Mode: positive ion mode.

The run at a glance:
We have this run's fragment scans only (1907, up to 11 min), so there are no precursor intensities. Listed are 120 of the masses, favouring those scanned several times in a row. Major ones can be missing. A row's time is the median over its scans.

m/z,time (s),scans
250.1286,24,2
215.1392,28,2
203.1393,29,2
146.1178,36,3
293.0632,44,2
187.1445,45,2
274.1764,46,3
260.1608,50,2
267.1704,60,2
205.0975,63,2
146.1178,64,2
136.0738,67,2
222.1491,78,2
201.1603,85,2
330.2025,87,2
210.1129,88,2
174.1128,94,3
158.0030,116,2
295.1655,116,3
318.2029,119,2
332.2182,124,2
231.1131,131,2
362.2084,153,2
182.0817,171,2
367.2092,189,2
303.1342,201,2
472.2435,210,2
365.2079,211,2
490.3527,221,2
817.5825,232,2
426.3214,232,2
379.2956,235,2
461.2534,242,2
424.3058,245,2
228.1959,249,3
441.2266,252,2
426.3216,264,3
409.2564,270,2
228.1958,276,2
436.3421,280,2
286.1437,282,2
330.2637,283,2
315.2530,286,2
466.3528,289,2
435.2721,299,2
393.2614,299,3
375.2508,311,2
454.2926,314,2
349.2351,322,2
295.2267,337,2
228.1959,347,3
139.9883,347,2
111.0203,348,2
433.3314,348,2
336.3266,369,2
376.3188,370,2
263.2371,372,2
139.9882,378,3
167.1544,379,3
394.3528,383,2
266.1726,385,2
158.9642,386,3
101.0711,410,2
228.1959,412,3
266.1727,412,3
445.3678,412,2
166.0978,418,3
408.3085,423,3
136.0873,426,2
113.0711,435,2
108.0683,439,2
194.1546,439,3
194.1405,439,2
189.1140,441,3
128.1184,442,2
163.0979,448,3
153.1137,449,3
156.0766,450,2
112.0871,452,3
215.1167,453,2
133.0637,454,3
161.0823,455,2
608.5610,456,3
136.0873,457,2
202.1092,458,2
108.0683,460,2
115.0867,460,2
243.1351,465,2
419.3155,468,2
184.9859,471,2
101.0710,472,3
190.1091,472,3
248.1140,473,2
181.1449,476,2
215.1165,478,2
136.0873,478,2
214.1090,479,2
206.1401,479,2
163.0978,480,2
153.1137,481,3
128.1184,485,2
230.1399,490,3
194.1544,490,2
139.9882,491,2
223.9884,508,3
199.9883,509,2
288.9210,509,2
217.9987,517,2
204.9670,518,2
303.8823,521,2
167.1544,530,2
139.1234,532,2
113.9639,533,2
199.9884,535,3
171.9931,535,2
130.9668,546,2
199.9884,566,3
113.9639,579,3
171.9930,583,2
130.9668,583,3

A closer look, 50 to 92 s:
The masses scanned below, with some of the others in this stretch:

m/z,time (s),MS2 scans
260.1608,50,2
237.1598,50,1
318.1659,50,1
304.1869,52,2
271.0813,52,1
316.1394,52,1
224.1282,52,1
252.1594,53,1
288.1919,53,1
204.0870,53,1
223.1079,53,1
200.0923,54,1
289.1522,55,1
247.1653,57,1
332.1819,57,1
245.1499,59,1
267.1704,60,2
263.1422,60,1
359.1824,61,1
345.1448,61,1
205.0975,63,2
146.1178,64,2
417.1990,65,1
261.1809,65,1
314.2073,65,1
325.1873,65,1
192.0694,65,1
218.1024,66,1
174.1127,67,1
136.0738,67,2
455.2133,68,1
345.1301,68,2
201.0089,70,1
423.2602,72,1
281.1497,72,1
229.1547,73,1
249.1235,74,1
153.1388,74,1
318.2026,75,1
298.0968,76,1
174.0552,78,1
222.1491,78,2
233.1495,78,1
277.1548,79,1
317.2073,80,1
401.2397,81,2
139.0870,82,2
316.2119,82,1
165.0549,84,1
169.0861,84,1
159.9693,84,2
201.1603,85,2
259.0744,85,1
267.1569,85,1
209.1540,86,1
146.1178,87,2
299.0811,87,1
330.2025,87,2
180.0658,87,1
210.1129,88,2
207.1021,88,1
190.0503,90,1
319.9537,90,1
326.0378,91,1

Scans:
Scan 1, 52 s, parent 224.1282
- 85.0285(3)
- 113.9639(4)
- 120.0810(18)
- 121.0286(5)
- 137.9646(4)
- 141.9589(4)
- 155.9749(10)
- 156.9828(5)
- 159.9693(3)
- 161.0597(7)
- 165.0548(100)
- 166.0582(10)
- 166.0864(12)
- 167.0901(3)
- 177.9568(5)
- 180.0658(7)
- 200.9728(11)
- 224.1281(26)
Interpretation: Composition C12H18NO3+; not identified further. Estimated probability 0.98.
Peak assignments: m/z 224.1281 C12H18NO3+ (precursor) | m/z 180.0658 C9H10NO3+ (loss of C3H8) | m/z 166.0864 C9H12NO2+ (loss of C3H6O) | m/z 165.0548 C9H9O3+ (loss of C3H9N) | m/z 161.0597 C10H9O2+ | m/z 121.0286 C7H5O2+ | m/z 120.0810 C8H10N+

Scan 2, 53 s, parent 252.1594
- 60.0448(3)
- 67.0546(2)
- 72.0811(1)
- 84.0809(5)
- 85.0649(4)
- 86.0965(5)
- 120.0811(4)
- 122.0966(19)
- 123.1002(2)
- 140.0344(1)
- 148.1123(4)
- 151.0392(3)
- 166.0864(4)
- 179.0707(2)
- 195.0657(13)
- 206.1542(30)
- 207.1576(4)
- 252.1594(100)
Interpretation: Ion C14H22NO3+, likely [M+H]+ of C14H21NO3; structure open. Estimated probability 0.82.
Peak assignments: m/z 252.1594 C14H22NO3+ (precursor) | m/z 206.1542 C13H20NO+ (loss of CH2O2) | m/z 179.0707 C10H11O3+ (loss of C4H11N) | m/z 166.0864 C9H12NO2+ (loss of C5H10O) | m/z 151.0392 C8H7O3+ | m/z 148.1123 C10H14N+ | m/z 140.0344 C6H6NO3+ | m/z 122.0966 C8H12N+ | m/z 120.0811 C8H10N+ | m/z 86.0965 C5H12N+ | m/z 85.0649 C5H9O+ | m/z 84.0809 C5H10N+ | m/z 72.0811 C4H10N+ | m/z 67.0546 C5H7+ | m/z 60.0448 C2H6NO+

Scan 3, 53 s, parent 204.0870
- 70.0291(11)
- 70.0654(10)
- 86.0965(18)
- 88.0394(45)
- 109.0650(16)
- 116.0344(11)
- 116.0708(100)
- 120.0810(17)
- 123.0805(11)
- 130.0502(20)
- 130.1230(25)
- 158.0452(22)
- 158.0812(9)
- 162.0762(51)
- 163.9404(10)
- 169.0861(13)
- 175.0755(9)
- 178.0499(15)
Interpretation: Composition C8H14NO5+; not identified further. Estimated probability 1.00. Likely class: Carboxylic acids and derivatives.
Peak assignments: m/z 162.0762 C6H12NO4+ (loss of C2H2O) | m/z 158.0812 C7H12NO3+ (loss of CH2O2) | m/z 158.0452 C6H8NO4+ (loss of C2H6O) | m/z 130.0502 C5H8NO3+ (loss of C3H6O2) | m/z 116.0708 C5H10NO2+ (loss of C3H4O3) | m/z 116.0344 C4H6NO3+ (loss of C4H8O2) | m/z 109.0650 C7H9O+ (loss of CH5NO4) | m/z 88.0394 C3H6NO2+ | m/z 86.0965 C5H12N+ | m/z 70.0654 C4H8N+ | m/z 70.0291 C3H4NO+

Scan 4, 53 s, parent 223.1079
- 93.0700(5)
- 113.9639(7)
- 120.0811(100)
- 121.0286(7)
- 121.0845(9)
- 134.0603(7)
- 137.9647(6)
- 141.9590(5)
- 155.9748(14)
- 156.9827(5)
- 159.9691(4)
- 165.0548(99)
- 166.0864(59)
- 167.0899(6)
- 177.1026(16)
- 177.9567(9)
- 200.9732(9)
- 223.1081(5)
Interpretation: [M+H]+ of C11H14N2O3. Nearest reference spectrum Glycyl-L-phenylalanine, NCC(=O)NC(Cc1ccccc1)C(=O)O; the fit is partial, so an isomer is as likely.
Peak assignments: m/z 223.1081 C11H15N2O3+ (precursor) | m/z 177.1026 C10H13N2O+ (loss of CH2O2) | m/z 166.0864 C9H12NO2+ (loss of C2H3NO) | m/z 165.0548 C9H9O3+ (loss of C2H6N2) | m/z 134.0603 C8H8NO+ (loss of C3H7NO2) | m/z 120.0811 C8H10N+ | m/z 93.0700 C7H9+

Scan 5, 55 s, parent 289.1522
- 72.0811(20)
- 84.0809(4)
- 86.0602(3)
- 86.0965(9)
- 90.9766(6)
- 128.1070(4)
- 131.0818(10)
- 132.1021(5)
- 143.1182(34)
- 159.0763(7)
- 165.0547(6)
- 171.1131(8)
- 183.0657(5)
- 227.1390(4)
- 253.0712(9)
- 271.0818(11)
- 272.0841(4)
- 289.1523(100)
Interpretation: Tentative composition C14H22N2NaO3+. Another ion of the same compound would help confirm this. Estimated probability 0.83.
Peak assignments: m/z 289.1523 C14H22N2NaO3+ (precursor) | m/z 227.1390 C11H19N2O3+ (loss of C3H3Na) | m/z 171.1131 C8H15N2O2+ | m/z 165.0547 C9H9O3+ | m/z 159.0763 C6H11N2O3+ | m/z 143.1182 C7H15N2O+ | m/z 132.1021 C6H14NO2+ | m/z 131.0818 C5H11N2O2+ | m/z 128.1070 C7H14NO+ | m/z 86.0965 C5H12N+ | m/z 86.0602 C4H8NO+ | m/z 84.0809 C5H10N+ | m/z 72.0811 C4H10N+

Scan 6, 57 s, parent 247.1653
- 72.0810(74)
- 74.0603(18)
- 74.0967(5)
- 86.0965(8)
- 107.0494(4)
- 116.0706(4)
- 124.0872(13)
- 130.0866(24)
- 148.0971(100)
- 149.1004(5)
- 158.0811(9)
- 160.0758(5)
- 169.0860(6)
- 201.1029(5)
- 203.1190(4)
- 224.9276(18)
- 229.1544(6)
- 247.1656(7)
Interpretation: [M+H]+ of C11H22N2O4; a weak lead is CCOC(=O)C(NC(=O)C(N)C(C)C)C(C)O or something close to it. Estimated probability 0.53. Likely class: Carboxylic acids and derivatives.
Peak assignments: m/z 247.1656 C11H23N2O4+ (precursor) | m/z 229.1544 C11H21N2O3+ (loss of H2O) | m/z 169.0860 C9H13O3+ | m/z 158.0811 C7H12NO3+ (loss of C4H11NO) | m/z 148.0971 C6H14NO3+ (loss of C5H9NO) | m/z 130.0866 C6H12NO2+ | m/z 86.0965 C5H12N+ | m/z 74.0967 C4H12N+ | m/z 74.0603 C3H8NO+ | m/z 72.0810 C4H10N+

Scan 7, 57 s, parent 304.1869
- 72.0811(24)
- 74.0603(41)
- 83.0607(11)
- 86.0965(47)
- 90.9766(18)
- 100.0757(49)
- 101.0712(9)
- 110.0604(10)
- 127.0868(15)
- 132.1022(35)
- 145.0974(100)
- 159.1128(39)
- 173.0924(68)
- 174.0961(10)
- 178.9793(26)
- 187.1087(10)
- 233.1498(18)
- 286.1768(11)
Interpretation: Ion C13H26N3O5+, likely [M+H]+ of C13H25N3O5; structure open. Estimated probability 0.96. Likely class: Polypeptides.
Peak assignments: m/z 286.1768 C13H24N3O4+ (loss of H2O) | m/z 233.1498 C10H21N2O4+ (loss of C3H5NO) | m/z 187.1087 C8H15N2O3+ | m/z 173.0924 C7H13N2O3+ | m/z 159.1128 C7H15N2O2+ | m/z 145.0974 C6H13N2O2+ | m/z 132.1022 C6H14NO2+ | m/z 127.0868 C6H11N2O+ | m/z 110.0604 C6H8NO+ | m/z 101.0712 C4H9N2O+ | m/z 100.0757 C5H10NO+ | m/z 86.0965 C5H12N+ | m/z 83.0607 C4H7N2+ | m/z 74.0603 C3H8NO+ | m/z 72.0811 C4H10N+
Chance of each structure for C13H25N3O5 [M+H]+: Ala-Thr-Leu, CC(C)CC(NC(=O)C(NC(=O)C(C)N)C(C)O)C(=O)O, p=0.10 | Thr-Ala-Leu, CC(C)CC(NC(=O)C(C)NC(=O)C(N)C(C)O)C(=O)O, p=0.06 | Ala-Thr-Ile, CCC(C)C(NC(=O)C(NC(=O)C(C)N)C(C)O)C(=O)O, p=0.04 | not listed, p=0.80

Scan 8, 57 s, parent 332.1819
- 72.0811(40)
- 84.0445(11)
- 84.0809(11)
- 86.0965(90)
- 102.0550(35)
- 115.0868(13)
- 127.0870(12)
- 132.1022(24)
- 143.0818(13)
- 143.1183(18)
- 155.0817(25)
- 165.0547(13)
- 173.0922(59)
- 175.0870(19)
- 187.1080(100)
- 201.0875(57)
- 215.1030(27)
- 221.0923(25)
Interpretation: Ion C14H26N3O6+, likely [M+H]+ of C14H25N3O6; structure open. Estimated probability 0.96.
Peak assignments: m/z 221.0923 C11H13N2O3+ | m/z 215.1030 C9H15N2O4+ | m/z 201.0875 C8H13N2O4+ | m/z 187.1080 C8H15N2O3+ | m/z 175.0870 C10H11N2O+ | m/z 173.0922 C7H13N2O3+ | m/z 165.0547 C9H9O3+ | m/z 155.0817 C7H11N2O2+ | m/z 143.1183 C7H15N2O+ | m/z 143.0818 C6H11N2O2+ | m/z 132.1022 C6H14NO2+ | m/z 127.0870 C6H11N2O+ | m/z 115.0868 C5H11N2O+ | m/z 102.0550 C4H8NO2+ | m/z 86.0965 C5H12N+ | m/z 84.0809 C5H10N+ | m/z 84.0445 C4H6NO+ | m/z 72.0811 C4H10N+
Chance of each structure for C14H25N3O6 [M+H]+: Asp-Val-Val, CC(C)C(NC(=O)C(NC(=O)C(N)CC(=O)O)C(C)C)C(=O)O, p=0.14 | not listed, p=0.86

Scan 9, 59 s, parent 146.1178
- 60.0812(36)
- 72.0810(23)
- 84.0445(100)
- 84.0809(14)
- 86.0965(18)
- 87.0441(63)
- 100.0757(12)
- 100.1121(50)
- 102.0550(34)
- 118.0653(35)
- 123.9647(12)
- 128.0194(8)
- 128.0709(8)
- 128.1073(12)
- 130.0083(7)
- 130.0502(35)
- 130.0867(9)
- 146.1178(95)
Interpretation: Composition C7H16NO2+; not identified further. Estimated probability 1.00.
Peak assignments: m/z 146.1178 C7H16NO2+ (precursor) | m/z 130.0867 C6H12NO2+ (loss of CH4) | m/z 128.1073 C7H14NO+ (loss of H2O) | m/z 102.0550 C4H8NO2+ (loss of C3H8) | m/z 100.1121 C6H14N+ (loss of CH2O2) | m/z 100.0757 C5H10NO+ (loss of C2H6O) | m/z 87.0441 C4H7O2+ (loss of C3H9N) | m/z 86.0965 C5H12N+ (loss of C2H4O2) | m/z 84.0809 C5H10N+ (loss of C2H6O2) | m/z 84.0445 C4H6NO+ | m/z 72.0810 C4H10N+ (loss of C3H6O2) | m/z 60.0812 C3H10N+ (loss of C4H6O2)

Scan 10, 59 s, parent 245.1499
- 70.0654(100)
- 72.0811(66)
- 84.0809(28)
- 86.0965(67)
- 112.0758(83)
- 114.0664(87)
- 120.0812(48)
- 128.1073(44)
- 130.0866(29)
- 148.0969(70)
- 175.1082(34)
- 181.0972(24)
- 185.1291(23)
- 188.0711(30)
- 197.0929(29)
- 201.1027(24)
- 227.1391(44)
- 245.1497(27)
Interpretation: Ion C11H21N2O4+, likely [M+H]+ of C11H20N2O4; structure open. Estimated probability 0.72.
Peak assignments: m/z 245.1497 C11H21N2O4+ (precursor) | m/z 227.1391 C11H19N2O3+ (loss of H2O) | m/z 197.0929 C9H13N2O3+ | m/z 185.1291 C9H17N2O2+ (loss of C2H4O2) | m/z 181.0972 C9H13N2O2+ | m/z 175.1082 C7H15N2O3+ (loss of C4H6O) | m/z 148.0969 C6H14NO3+ (loss of C5H7NO) | m/z 130.0866 C6H12NO2+ | m/z 128.1073 C7H14NO+ | m/z 120.0812 C8H10N+ | m/z 112.0758 C6H10NO+ | m/z 86.0965 C5H12N+ | m/z 84.0809 C5H10N+ | m/z 72.0811 C4H10N+ | m/z 70.0654 C4H8N+

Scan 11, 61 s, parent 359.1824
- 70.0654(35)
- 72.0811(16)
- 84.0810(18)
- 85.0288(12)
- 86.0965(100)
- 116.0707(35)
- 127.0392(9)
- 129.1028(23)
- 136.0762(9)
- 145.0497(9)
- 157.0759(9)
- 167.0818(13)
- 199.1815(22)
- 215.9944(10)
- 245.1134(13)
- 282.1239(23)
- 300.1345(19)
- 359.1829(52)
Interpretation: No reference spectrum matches. Ranked ion formulas (unconfirmed): C17H23N6O3+, score 0.10. By mass alone: 167.0818 C8H11N2O2+, 157.0759 C10H9N2+, 145.0497 C6H9O4+, 136.0762 C8H10NO+, 129.1028 C6H13N2O+, 127.0392 C6H7O3+, 116.0707 C5H10NO2+, 86.0965 C5H12N+, 85.0288 C4H5O2+, 84.0810 C5H10N+, 72.0811 C4H10N+, 70.0654 C4H8N+.

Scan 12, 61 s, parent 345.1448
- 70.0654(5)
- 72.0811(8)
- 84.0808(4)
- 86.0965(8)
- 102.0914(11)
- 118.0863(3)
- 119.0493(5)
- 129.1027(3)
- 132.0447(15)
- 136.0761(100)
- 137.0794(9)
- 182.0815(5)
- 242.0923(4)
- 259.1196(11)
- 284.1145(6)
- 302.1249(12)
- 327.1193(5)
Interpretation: C18H20N2O5, [M+H]+: Tyr-Tyr or an isomer (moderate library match). NC(Cc1ccc(O)cc1)C(=O)NC(Cc1ccc(O)cc1)C(=O)O.
Peak assignments: m/z 182.0815 C9H12NO3+ | m/z 136.0761 C8H10NO+ | m/z 129.1027 C6H13N2O+ | m/z 119.0493 C8H7O+ | m/z 118.0863 C5H12NO2+ | m/z 102.0914 C5H12NO+ | m/z 86.0965 C5H12N+ | m/z 84.0808 C5H10N+

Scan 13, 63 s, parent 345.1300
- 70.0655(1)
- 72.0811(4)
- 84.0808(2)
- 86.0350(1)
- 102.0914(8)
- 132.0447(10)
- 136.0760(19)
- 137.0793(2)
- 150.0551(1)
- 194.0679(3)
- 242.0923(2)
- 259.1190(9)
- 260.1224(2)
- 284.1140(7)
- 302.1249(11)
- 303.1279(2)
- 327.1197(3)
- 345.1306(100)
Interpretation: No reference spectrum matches. Ranked ion formulas (unconfirmed): C15H25N2O3S2+, score 0.43. Neutral losses: H2O to 327.1197, HNCO to 302.1249. By mass alone: 136.0760 C8H10NO+, 102.0914 C5H12NO+, 84.0808 C5H10N+, 72.0811 C4H10N+, 70.0655 C4H8N+.

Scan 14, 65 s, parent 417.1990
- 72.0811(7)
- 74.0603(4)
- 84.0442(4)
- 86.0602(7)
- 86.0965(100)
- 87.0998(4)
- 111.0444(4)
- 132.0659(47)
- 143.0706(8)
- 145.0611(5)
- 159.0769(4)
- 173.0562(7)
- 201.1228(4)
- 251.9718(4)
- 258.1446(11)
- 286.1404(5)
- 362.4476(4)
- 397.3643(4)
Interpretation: Ion C17H29N4O8+, likely [M+H]+ of C17H28N4O8; structure open. Estimated probability 0.97.
Peak assignments: m/z 286.1404 C12H20N3O5+ | m/z 258.1446 C11H20N3O4+ | m/z 173.0562 C6H9N2O4+ | m/z 159.0769 C6H11N2O3+ | m/z 145.0611 C5H9N2O3+ | m/z 143.0706 C7H11O3+ | m/z 132.0659 C5H10NO3+ | m/z 86.0965 C5H12N+ | m/z 86.0602 C4H8NO+ | m/z 72.0811 C4H10N+
Chance of each structure for C17H28N4O8 [M+H]+: CCC(C)C(NC(=O)C(CC(=O)O)NC(=O)CN)C(=O)N1CC(O)CC1C(=O)O (in silico), p=0.15 | CC(C)CC(NC(=O)C(CC(=O)O)NC(=O)CN)C(=O)N1CC(O)CC1C(=O)O (in silico), p=0.04 | not listed, p=0.81

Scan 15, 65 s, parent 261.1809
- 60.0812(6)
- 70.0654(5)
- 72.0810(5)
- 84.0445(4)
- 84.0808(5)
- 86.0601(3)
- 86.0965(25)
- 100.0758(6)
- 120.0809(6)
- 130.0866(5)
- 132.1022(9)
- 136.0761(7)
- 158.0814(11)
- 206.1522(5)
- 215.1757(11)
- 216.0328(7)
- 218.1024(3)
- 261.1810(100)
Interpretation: Composition C12H25N2O4+; not identified further. Estimated probability 0.94. Likely class: Carboxylic acids and derivatives.
Peak assignments: m/z 261.1810 C12H25N2O4+ (precursor) | m/z 215.1757 C11H23N2O2+ (loss of CH2O2) | m/z 158.0814 C7H12NO3+ | m/z 136.0761 C8H10NO+ | m/z 132.1022 C6H14NO2+ | m/z 130.0866 C6H12NO2+ | m/z 120.0809 C8H10N+ | m/z 100.0758 C5H10NO+ | m/z 86.0965 C5H12N+ | m/z 86.0601 C4H8NO+ | m/z 84.0808 C5H10N+ | m/z 84.0445 C4H6NO+ | m/z 72.0810 C4H10N+ | m/z 70.0654 C4H8N+ | m/z 60.0812 C3H10N+

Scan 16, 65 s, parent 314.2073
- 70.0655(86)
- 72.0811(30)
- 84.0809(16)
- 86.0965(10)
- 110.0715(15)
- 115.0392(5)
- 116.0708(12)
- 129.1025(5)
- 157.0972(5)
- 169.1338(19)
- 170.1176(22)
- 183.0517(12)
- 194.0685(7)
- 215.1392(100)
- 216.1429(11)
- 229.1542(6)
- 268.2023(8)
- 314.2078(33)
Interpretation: Ion C15H28N3O4+, likely [M+H]+ of C15H27N3O4; structure open. Estimated probability 0.92.
Peak assignments: m/z 314.2078 C15H28N3O4+ (precursor) | m/z 268.2023 C14H26N3O2+ (loss of CH2O2) | m/z 229.1542 C11H21N2O3+ (loss of C4H7NO) | m/z 215.1392 C10H19N2O3+ (loss of C5H9NO) | m/z 170.1176 C9H16NO2+ | m/z 169.1338 C9H17N2O+ | m/z 157.0972 C7H13N2O2+ | m/z 129.1025 C6H13N2O+ | m/z 116.0708 C5H10NO2+ | m/z 115.0392 C5H7O3+ | m/z 110.0715 C5H8N3+ | m/z 86.0965 C5H12N+ | m/z 84.0809 C5H10N+ | m/z 72.0811 C4H10N+ | m/z 70.0655 C4H8N+

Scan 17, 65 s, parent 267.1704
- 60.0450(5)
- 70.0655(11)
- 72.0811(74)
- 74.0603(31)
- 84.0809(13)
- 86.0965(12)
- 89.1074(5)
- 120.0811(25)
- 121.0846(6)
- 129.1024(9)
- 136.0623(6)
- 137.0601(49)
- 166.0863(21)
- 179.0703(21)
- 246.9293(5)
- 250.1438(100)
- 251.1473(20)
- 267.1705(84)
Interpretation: Composition C14H23N2O3+; not identified further. Estimated probability 1.00. Likely class: Phenols.
Peak assignments: m/z 267.1705 C14H23N2O3+ (precursor) | m/z 250.1438 C14H20NO3+ (loss of NH3) | m/z 179.0703 C10H11O3+ (loss of C4H12N2) | m/z 166.0863 C9H12NO2+ | m/z 137.0601 C8H9O2+ | m/z 129.1024 C6H13N2O+ | m/z 120.0811 C8H10N+ | m/z 89.1074 C4H13N2+ | m/z 86.0965 C5H12N+ | m/z 84.0809 C5H10N+ | m/z 74.0603 C3H8NO+ | m/z 72.0811 C4H10N+ | m/z 70.0655 C4H8N+ | m/z 60.0450 C2H6NO+

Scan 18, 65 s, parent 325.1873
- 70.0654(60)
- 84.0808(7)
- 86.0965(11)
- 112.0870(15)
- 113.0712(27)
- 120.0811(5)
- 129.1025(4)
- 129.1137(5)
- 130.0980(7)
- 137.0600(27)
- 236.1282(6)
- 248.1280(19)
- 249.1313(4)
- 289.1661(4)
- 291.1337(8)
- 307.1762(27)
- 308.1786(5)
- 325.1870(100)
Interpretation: Composition C15H25N4O4+; not identified further. Estimated probability 0.98. Likely class: Phenols.
Peak assignments: m/z 325.1870 C15H25N4O4+ (precursor) | m/z 307.1762 C15H23N4O3+ (loss of H2O) | m/z 289.1661 C15H21N4O2+ (loss of 2 H2O) | m/z 248.1280 C14H18NO3+ (loss of CH7N3O) | m/z 236.1282 C13H18NO3+ (loss of C2H7N3O) | m/z 137.0600 C8H9O2+ | m/z 130.0980 C5H12N3O+ | m/z 129.1137 C5H13N4+ | m/z 129.1025 C6H13N2O+ | m/z 120.0811 C8H10N+ | m/z 113.0712 C5H9N2O+ | m/z 112.0870 C5H10N3+ | m/z 86.0965 C5H12N+ | m/z 84.0808 C5H10N+ | m/z 70.0654 C4H8N+
Chance of each structure for C15H24N4O4 [M+H]+: COc1cc(CCC(=O)NCCC(O)CNC(=N)N)ccc1O (in silico), p=0.13 | not listed, p=0.87

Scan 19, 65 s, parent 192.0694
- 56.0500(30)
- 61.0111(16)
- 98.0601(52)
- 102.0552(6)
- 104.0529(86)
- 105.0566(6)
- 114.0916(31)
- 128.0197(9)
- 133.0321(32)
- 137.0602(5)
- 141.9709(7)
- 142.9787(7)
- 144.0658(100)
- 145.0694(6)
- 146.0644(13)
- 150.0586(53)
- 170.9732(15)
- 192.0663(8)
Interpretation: C7H13NO3S, seen as [M+H]+. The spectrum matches N-acetyl-dl-methionine, CSCCC(N=C(C)O)C(=O)O (MSI level 2). The isomer CCCC(=O)NC(CS)C(=O)O fits about as well.
Peak assignments: m/z 150.0586 C5H12NO2S+ (loss of C2H2O) | m/z 146.0644 C6H12NOS+ (loss of CH2O2) | m/z 144.0658 C6H10NO3+ (loss of CH4S) | m/z 133.0321 C5H9O2S+ (loss of C2H5NO) | m/z 114.0916 C6H12NO+ (loss of CH2O2S) | m/z 104.0529 C4H10NS+ (loss of C3H4O3) | m/z 102.0552 C4H8NO2+ (loss of C3H6OS) | m/z 98.0601 C5H8NO+ (loss of C2H6O2S) | m/z 61.0111 C2H5S+ | m/z 56.0500 C3H6N+

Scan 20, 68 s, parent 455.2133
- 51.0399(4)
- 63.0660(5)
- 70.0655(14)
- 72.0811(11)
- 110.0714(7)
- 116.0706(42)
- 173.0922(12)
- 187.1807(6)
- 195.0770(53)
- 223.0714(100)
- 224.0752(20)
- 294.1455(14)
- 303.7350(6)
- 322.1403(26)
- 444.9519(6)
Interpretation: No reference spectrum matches. Ranked ion formulas (unconfirmed): C20H31N4O8+, score 0.10. By mass alone: 173.0922 C7H13N2O3+, 116.0706 C5H10NO2+, 110.0714 C5H8N3+, 72.0811 C4H10N+, 70.0655 C4H8N+.

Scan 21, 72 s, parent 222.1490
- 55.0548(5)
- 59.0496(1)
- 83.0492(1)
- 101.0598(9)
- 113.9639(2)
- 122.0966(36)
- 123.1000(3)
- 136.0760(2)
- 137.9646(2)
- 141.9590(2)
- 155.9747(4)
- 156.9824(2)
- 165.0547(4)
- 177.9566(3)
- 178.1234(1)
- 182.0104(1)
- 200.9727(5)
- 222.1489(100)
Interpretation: Composition C13H20NO2+; not identified further. Estimated probability 0.98.
Peak assignments: m/z 222.1489 C13H20NO2+ (precursor) | m/z 136.0760 C8H10NO+ (loss of C5H10O) | m/z 122.0966 C8H12N+ | m/z 101.0598 C5H9O2+ | m/z 83.0492 C5H7O+ | m/z 55.0548 C4H7+

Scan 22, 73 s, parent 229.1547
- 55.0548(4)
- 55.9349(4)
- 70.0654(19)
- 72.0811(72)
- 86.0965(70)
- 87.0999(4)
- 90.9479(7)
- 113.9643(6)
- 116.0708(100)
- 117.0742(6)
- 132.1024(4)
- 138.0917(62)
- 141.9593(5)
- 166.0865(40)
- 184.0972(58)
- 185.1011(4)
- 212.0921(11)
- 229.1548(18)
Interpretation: Ion C11H21N2O3+, likely [M+H]+ of C11H20N2O3; structure open. Estimated probability 0.97. Likely class: Carboxylic acids and derivatives.
Peak assignments: m/z 229.1548 C11H21N2O3+ (precursor) | m/z 184.0972 C9H14NO3+ (loss of C2H7N) | m/z 166.0865 C9H12NO2+ | m/z 138.0917 C8H12NO+ (loss of C3H9NO2) | m/z 132.1024 C6H14NO2+ (loss of C5H7NO) | m/z 116.0708 C5H10NO2+ | m/z 86.0965 C5H12N+ | m/z 72.0811 C4H10N+ | m/z 70.0654 C4H8N+
Chance of each structure for C11H20N2O3 [M+H]+: H-Ile-Pro-OH, CCC(C)C(N)C(=O)N1CCCC1C(=O)O, p=0.09 | Leucylproline, CC(C)CC(N)C(=O)N1CCCC1C(=O)O, p=0.07 | 1-[(2S)-2-aminohexanoyl]pyrrolidine-2-carboxylic acid, CCCCC(N)C(=O)N1CCCC1C(=O)O, p=0.04 | not listed, p=0.80

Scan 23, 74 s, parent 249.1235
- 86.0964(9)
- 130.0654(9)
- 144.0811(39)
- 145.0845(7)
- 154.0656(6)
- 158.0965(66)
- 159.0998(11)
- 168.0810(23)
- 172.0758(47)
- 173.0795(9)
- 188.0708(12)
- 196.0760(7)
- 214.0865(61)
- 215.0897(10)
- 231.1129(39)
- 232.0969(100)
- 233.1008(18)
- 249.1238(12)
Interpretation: Ion C13H17N2O3+, likely [M+H]+ of C13H16N2O3; structure open. Estimated probability 0.79.
Peak assignments: m/z 249.1238 C13H17N2O3+ (precursor) | m/z 232.0969 C13H14NO3+ (loss of NH3) | m/z 231.1129 C13H15N2O2+ (loss of H2O) | m/z 214.0865 C13H12NO2+ (loss of H2O + NH3) | m/z 196.0760 C13H10NO+ (loss of 2 H2O + NH3) | m/z 188.0708 C11H10NO2+ (loss of C2H7NO) | m/z 172.0758 C11H10NO+ (loss of C2H7NO2) | m/z 168.0810 C12H10N+ | m/z 158.0965 C11H12N+ (loss of C2H5NO3) | m/z 154.0656 C11H8N+ | m/z 144.0811 C10H10N+ | m/z 130.0654 C9H8N+ | m/z 86.0964 C5H12N+
Chance of each structure for C13H16N2O3 [M+H]+: 2-amino-3-[2-(2-hydroxyethyl)-1H-indol-3-yl]propanoic acid, NC(Cc1c(CCO)[nH]c2ccccc12)C(=O)O, p=0.19 | NC(CC12OCCC1Nc1ccccc12)C(=O)O, p=0.03 | NC(CC12CCOC1Nc1ccccc12)C(=O)O, p=0.03 | not listed, p=0.75

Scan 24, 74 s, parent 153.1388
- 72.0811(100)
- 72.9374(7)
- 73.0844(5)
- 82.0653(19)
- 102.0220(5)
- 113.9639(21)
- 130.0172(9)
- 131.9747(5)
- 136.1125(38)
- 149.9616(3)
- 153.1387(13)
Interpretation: Tentative composition C9H17N2+. Another ion of the same compound would help confirm this. Estimated probability 0.84.
Peak assignments: m/z 153.1387 C9H17N2+ (precursor) | m/z 136.1125 C9H14N+ (loss of NH3) | m/z 82.0653 C5H8N+ (loss of C4H9N) | m/z 72.0811 C4H10N+ (loss of C5H7N)

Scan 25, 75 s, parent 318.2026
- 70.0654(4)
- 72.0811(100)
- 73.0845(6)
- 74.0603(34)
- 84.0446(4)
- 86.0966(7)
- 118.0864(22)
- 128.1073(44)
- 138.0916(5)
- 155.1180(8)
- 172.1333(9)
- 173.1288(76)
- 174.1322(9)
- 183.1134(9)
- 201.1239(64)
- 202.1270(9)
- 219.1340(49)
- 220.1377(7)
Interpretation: Ion C14H28N3O5+, likely [M+H]+ of C14H27N3O5; structure open. Estimated probability 1.00.
Peak assignments: m/z 219.1340 C9H19N2O4+ (loss of C5H9NO) | m/z 201.1239 C9H17N2O3+ | m/z 183.1134 C9H15N2O2+ | m/z 173.1288 C8H17N2O2+ | m/z 172.1333 C9H18NO2+ | m/z 155.1180 C8H15N2O+ | m/z 138.0916 C8H12NO+ | m/z 128.1073 C7H14NO+ | m/z 118.0864 C5H12NO2+ | m/z 86.0966 C5H12N+ | m/z 74.0603 C3H8NO+ | m/z 72.0811 C4H10N+ | m/z 70.0654 C4H8N+
Chance of each structure for C14H27N3O5 [M+H]+: Val-Thr-Val, CC(C)C(N)C(=O)NC(C(=O)NC(C(=O)O)C(C)C)C(C)O, p=0.49 | not listed, p=0.51

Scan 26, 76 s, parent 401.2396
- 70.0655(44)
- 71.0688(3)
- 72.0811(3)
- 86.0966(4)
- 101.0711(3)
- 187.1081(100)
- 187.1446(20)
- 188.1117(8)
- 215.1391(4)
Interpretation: Ion C18H33N4O6+, likely [M+H]+ of C18H32N4O6; structure open. Estimated probability 0.99. Likely class: Polypeptides.
Peak assignments: m/z 187.1446 C9H19N2O2+ | m/z 187.1081 C8H15N2O3+ | m/z 86.0966 C5H12N+ | m/z 70.0655 C4H8N+
Chance of each structure for C18H32N4O6 [M+H]+: CCC(C)C(NC(=O)C(N)C(C)O)C(=O)N1CCCC1C(=O)NC(C)C(=O)O (in silico), p=0.08 | CC(C)CC(NC(=O)C(N)C(C)O)C(=O)N1CCCC1C(=O)NC(C)C(=O)O (in silico), p=0.06 | not listed, p=0.86

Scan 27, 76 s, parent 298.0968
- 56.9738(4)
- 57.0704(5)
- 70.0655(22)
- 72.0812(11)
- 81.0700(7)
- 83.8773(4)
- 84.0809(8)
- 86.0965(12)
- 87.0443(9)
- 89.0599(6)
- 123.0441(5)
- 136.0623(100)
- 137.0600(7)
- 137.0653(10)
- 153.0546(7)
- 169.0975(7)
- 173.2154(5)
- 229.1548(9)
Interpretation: [M+H]+ of C11H15N5O3S, probably 5'-methylthioadenosine, CSCC1OC(n2cnc3c(N)ncnc32)C(O)C1O. Estimated probability 0.83. Likely class: 5'-deoxyribonucleosides.
Peak assignments: m/z 169.0975 C8H13N2O2+ | m/z 153.0546 C8H9O3+ | m/z 137.0600 C8H9O2+ | m/z 136.0623 C5H6N5+ protonated adenine | m/z 123.0441 C7H7O2+ | m/z 87.0443 C4H7O2+ | m/z 86.0965 C5H12N+ | m/z 84.0809 C5H10N+ | m/z 81.0700 C6H9+ | m/z 72.0812 C4H10N+ | m/z 70.0655 C4H8N+ | m/z 57.0704 C4H9+
Chance of each structure for C11H15N5O3S [M+H]+: 5'-methylthioadenosine, CSCC1OC(n2cnc3c(N)ncnc32)C(O)C1O, p=0.83 | not listed, p=0.17

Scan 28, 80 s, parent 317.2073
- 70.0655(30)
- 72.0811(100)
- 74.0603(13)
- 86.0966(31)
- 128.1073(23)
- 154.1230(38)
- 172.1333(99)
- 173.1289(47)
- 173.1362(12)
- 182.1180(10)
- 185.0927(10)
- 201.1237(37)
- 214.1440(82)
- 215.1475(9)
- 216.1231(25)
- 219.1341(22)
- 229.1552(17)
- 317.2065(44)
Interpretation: Tentative composition C15H29N2O5+. Estimated probability 0.66. Likely class: Carboxylic acids and derivatives.
Peak assignments: m/z 317.2065 C15H29N2O5+ (precursor) | m/z 229.1552 C11H21N2O3+ (loss of C4H8O2) | m/z 219.1341 C9H19N2O4+ (loss of C6H10O) | m/z 216.1231 C10H18NO4+ | m/z 214.1440 C11H20NO3+ | m/z 201.1237 C9H17N2O3+ | m/z 185.0927 C8H13N2O3+ | m/z 182.1180 C10H16NO2+ | m/z 173.1289 C8H17N2O2+ | m/z 172.1333 C9H18NO2+ | m/z 154.1230 C9H16NO+ | m/z 128.1073 C7H14NO+ | m/z 86.0966 C5H12N+ | m/z 74.0603 C3H8NO+ | m/z 72.0811 C4H10N+ | m/z 70.0655 C4H8N+

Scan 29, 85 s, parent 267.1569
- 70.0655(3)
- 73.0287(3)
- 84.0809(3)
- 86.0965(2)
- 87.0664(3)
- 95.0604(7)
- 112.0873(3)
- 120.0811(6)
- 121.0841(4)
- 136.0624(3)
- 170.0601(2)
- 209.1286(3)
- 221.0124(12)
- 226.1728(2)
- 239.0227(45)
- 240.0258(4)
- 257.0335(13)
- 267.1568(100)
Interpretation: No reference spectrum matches. No confident formula. By mass alone: 136.0624 C5H6N5+, 120.0811 C8H10N+, 112.0873 C5H10N3+, 95.0604 C5H7N2+, 86.0965 C5H12N+, 84.0809 C5H10N+, 73.0287 C3H5O2+, 70.0655 C4H8N+.

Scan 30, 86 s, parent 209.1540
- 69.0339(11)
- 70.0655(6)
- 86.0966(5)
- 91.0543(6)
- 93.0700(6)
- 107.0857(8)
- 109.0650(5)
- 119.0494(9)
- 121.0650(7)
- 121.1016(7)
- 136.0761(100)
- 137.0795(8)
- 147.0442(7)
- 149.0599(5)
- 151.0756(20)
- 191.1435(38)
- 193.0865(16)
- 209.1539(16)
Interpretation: Tentative composition C13H21O2+. Much of the strong signal is not assigned to this ion.

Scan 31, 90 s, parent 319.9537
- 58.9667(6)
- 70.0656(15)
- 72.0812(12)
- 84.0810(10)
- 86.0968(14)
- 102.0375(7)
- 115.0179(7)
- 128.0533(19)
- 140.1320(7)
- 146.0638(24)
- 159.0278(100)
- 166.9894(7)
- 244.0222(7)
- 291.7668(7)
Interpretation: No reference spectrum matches. No confident formula. By mass alone: 86.0968 C5H12N+, 84.0810 C5H10N+, 72.0812 C4H10N+, 70.0656 C4H8N+.

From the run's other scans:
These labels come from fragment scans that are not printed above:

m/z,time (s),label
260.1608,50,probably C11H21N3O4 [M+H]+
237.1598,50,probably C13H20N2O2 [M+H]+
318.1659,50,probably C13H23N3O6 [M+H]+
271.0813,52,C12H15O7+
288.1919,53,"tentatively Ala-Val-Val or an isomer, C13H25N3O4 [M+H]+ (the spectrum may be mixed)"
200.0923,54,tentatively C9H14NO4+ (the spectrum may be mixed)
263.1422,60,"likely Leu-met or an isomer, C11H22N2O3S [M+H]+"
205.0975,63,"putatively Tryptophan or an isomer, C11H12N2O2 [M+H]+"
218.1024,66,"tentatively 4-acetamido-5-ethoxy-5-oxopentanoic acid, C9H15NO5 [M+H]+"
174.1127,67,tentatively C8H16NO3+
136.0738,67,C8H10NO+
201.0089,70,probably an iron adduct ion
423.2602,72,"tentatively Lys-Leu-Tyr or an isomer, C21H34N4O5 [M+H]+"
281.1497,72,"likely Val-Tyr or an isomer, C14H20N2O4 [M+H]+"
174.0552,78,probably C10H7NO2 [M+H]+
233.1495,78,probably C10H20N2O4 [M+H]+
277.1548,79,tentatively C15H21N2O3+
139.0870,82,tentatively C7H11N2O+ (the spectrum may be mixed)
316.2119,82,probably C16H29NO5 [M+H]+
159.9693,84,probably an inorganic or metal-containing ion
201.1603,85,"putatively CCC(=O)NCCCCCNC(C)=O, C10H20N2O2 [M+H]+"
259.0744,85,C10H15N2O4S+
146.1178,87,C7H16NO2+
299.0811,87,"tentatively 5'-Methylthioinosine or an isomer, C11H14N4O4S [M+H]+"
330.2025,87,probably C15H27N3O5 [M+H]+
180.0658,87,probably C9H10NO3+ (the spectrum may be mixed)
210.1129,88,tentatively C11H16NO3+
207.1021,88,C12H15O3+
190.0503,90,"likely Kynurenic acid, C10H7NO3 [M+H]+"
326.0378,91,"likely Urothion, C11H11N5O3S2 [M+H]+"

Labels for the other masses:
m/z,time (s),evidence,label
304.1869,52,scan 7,probably C13H25N3O5 [M+H]+
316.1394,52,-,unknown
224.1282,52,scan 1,C12H18NO3+
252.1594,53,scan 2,probably C14H21NO3 [M+H]+
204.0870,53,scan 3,C8H14NO5+
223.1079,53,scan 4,"tentatively Glycyl-L-phenylalanine or an isomer, C11H14N2O3 [M+H]+"
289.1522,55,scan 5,tentatively C14H22N2NaO3+
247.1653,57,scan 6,"tentatively CCOC(=O)C(NC(=O)C(N)C(C)C)C(C)O or an isomer, C11H22N2O4 [M+H]+"
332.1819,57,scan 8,probably C14H25N3O6 [M+H]+
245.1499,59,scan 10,probably C11H20N2O4 [M+H]+
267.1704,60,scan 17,C14H23N2O3+
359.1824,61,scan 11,unknown
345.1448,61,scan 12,"tentatively Tyr-Tyr or an isomer, C18H20N2O5 [M+H]+"
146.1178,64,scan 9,C7H16NO2+
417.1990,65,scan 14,probably C17H28N4O8 [M+H]+
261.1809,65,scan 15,C12H25N2O4+
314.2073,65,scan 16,probably C15H27N3O4 [M+H]+
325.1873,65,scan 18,C15H25N4O4+
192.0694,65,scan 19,"putatively N-acetyl-dl-methionine or an isomer, C7H13NO3S [M+H]+"
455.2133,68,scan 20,unknown
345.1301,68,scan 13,unknown
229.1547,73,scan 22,probably C11H20N2O3 [M+H]+
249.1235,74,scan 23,probably C13H16N2O3 [M+H]+
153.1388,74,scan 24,tentatively C9H17N2+
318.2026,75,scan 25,probably C14H27N3O5 [M+H]+
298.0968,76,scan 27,"likely 5'-methylthioadenosine, C11H15N5O3S [M+H]+"
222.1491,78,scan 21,C13H20NO2+
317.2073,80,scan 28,tentatively C15H29N2O5+
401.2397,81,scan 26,probably C18H32N4O6 [M+H]+
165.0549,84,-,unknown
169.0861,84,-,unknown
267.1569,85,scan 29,unknown
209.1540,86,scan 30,tentatively C13H21O2+ (the spectrum may be mixed)
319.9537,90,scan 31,unknown